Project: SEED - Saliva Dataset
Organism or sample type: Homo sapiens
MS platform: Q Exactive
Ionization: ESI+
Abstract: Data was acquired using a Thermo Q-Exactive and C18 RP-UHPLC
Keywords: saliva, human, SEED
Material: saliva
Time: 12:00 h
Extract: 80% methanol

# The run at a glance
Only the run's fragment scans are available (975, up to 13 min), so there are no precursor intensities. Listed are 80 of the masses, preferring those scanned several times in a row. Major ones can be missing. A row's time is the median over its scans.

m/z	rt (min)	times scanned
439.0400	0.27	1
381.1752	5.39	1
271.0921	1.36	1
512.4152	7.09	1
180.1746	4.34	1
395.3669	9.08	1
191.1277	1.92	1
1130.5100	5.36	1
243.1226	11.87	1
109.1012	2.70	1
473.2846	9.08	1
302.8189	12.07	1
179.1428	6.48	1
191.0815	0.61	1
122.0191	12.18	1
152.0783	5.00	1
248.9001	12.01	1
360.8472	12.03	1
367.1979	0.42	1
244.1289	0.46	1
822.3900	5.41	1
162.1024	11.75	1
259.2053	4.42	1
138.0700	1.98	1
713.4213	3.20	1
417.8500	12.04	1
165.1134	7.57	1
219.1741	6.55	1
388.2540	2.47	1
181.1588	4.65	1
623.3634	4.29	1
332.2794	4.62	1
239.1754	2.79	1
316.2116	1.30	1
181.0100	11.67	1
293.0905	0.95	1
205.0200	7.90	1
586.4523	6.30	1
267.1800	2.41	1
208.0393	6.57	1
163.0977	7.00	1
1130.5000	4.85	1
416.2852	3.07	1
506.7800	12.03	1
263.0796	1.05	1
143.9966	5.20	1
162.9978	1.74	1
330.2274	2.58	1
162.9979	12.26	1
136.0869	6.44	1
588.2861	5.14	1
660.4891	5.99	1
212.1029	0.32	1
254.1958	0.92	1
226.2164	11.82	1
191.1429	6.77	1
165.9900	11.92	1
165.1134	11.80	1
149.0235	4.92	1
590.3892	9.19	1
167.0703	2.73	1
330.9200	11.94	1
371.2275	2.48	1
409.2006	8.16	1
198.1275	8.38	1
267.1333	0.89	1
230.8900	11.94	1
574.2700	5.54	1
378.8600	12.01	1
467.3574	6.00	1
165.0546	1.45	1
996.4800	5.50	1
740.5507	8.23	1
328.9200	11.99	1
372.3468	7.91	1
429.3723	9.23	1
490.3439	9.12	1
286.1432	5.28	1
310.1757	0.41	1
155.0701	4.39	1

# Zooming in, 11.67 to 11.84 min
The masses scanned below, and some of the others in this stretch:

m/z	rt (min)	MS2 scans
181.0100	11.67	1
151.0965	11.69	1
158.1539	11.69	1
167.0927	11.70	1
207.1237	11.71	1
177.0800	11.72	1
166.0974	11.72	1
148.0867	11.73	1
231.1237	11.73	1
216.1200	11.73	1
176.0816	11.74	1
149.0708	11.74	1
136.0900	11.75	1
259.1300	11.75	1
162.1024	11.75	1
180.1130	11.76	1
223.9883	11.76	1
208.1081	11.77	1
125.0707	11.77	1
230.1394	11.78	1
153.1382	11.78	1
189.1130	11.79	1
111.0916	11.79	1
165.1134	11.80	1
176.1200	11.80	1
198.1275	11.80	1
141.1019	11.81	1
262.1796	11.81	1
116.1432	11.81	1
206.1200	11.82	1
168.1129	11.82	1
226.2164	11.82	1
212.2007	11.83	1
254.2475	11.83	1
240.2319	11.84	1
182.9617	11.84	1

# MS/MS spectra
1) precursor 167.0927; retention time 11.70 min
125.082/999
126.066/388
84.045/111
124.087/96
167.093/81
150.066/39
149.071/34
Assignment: Assigned product ions: 126.066 C5H8N3O+, 125.082 C5H9N4+, 124.087 C6H10N3+, 84.045 C4H6NO+. The ion is C7H11N4O+. Confidence 0.98.

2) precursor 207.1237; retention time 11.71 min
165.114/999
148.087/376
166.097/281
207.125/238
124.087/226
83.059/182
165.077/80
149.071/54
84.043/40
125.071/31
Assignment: Likely formula C10H14N4O ([M+H]+, ion C10H15N4O+). Confidence 0.80.

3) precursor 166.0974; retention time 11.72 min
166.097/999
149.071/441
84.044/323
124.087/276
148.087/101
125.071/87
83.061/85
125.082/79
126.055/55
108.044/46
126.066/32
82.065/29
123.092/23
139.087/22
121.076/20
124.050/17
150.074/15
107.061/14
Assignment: Assigned product ions: 149.071 C8H9N2O+, 148.087 C8H10N3+, 125.071 C6H9N2O+, 124.087 C6H10N3+, 84.044 C4H6NO+, 83.061 C4H7N2+. The ion is C8H12N3O+. Confidence 1.00.

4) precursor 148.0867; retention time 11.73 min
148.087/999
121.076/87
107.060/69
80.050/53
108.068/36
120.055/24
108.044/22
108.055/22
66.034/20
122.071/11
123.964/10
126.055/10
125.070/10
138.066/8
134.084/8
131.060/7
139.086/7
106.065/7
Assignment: The ion is C8H10N3+. Confidence 1.00.

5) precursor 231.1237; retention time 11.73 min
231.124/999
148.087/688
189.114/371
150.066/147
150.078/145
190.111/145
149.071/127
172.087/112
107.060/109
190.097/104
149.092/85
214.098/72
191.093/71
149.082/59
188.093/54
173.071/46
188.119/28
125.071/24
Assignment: Likely formula C12H14N4O ([M+H]+, ion C12H15N4O+). Confidence 0.75.

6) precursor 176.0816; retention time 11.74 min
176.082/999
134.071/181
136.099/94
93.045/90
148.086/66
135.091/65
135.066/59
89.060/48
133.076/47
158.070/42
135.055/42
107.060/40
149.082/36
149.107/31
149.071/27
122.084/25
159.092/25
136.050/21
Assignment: The ion is C9H10N3O+. Confidence 0.99.

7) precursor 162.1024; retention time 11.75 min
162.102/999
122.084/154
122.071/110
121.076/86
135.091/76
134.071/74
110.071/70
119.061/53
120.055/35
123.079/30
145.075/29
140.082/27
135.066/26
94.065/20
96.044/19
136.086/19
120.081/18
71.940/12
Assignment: Assigned product ions: 135.091 C8H11N2+, 122.071 C6H8N3+, 121.076 C7H9N2+. The ion is C9H12N3+. Confidence 1.00.

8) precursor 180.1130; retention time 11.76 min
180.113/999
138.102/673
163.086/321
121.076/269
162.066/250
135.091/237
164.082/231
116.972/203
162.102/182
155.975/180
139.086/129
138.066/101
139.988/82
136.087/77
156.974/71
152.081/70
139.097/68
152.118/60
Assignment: Likely formula C9H13N3O ([M+H]+, ion C9H14N3O+). Confidence 0.83.

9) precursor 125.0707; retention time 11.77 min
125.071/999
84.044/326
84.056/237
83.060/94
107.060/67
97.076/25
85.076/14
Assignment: The ion is C6H9N2O+. Confidence 1.00.

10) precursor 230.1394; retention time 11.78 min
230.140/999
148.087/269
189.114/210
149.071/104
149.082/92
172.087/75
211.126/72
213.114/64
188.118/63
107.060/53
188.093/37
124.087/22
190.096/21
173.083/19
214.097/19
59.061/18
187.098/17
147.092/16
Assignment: Fragment formulas: 189.114 C10H13N4+, 149.082 C7H9N4+, 148.087 C8H10N3+. The ion is C12H16N5+. Confidence 0.99.

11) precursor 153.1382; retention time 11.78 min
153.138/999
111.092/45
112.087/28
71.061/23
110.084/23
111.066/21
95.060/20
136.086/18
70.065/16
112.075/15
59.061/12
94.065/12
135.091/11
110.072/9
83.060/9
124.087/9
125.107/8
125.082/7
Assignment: Assigned ions: 111.092 C6H11N2+, 95.060 C5H7N2+, 71.061 C3H7N2+. The ion is C9H17N2+. Confidence 0.98.

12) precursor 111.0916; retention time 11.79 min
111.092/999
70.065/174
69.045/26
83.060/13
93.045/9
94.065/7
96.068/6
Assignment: Fragments: 83.060 C4H7N2+, 70.065 C4H8N+, 69.045 C3H5N2+. The ion is C6H11N2+. Confidence 1.00.

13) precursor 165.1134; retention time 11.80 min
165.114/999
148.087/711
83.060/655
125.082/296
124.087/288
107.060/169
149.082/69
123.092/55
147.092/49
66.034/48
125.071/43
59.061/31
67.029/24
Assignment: The ion is C8H13N4+. Confidence 1.00.

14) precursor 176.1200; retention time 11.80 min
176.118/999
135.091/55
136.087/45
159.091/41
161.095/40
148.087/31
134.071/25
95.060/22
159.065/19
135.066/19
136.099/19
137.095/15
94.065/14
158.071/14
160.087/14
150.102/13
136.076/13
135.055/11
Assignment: The ion is C10H14N3+. Confidence 0.92.

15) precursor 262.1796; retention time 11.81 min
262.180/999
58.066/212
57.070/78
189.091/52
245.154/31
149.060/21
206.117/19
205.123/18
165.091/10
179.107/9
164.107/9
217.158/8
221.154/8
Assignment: Peaks explained: 245.154 C16H21O2+, 206.117 C12H16NO2+, 189.091 C12H13O2+, 149.060 C9H9O2+, 58.066 C3H8N+, 57.070 C4H9+. The ion is C16H24NO2+. Confidence 1.00.

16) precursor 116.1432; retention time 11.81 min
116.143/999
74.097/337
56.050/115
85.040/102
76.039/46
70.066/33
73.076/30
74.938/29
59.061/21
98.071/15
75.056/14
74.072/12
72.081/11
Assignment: Likely formula C7H17N ([M+H]+, ion C7H18N+). Confidence 0.96.
Chance of each structure for C7H17N [M+H]+: N-methyl-N-propan-2-ylpropan-2-amine, CC(C)N(C)C(C)C, p=0.10; other, p=0.90

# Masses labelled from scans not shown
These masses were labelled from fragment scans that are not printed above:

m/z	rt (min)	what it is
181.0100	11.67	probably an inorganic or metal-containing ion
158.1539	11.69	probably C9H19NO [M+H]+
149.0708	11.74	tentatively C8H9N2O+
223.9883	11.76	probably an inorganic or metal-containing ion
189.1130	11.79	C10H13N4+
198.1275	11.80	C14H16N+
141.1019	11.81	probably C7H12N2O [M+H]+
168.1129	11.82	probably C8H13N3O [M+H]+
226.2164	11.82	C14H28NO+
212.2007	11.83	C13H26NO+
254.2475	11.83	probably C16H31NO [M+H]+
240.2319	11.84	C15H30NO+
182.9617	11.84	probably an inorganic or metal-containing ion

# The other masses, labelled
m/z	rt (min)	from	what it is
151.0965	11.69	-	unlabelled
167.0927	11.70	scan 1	C7H11N4O+
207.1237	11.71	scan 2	probably C10H14N4O [M+H]+
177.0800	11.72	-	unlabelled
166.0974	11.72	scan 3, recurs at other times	C8H12N3O+ (perhaps background, or a peak's tail)
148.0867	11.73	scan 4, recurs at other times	C8H10N3+ (perhaps background, or a peak's tail)
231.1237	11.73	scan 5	probably C12H14N4O [M+H]+
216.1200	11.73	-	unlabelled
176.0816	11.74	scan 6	C9H10N3O+
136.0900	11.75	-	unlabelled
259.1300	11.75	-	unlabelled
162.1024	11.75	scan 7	C9H12N3+
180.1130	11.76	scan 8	probably C9H13N3O [M+H]+
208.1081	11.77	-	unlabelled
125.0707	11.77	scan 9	C6H9N2O+
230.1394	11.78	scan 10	C12H16N5+
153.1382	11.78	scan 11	C9H17N2+
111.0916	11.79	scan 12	C6H11N2+
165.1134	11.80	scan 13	C8H13N4+
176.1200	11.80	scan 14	C10H14N3+
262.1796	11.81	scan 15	C16H24NO2+
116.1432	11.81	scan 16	probably C7H17N [M+H]+
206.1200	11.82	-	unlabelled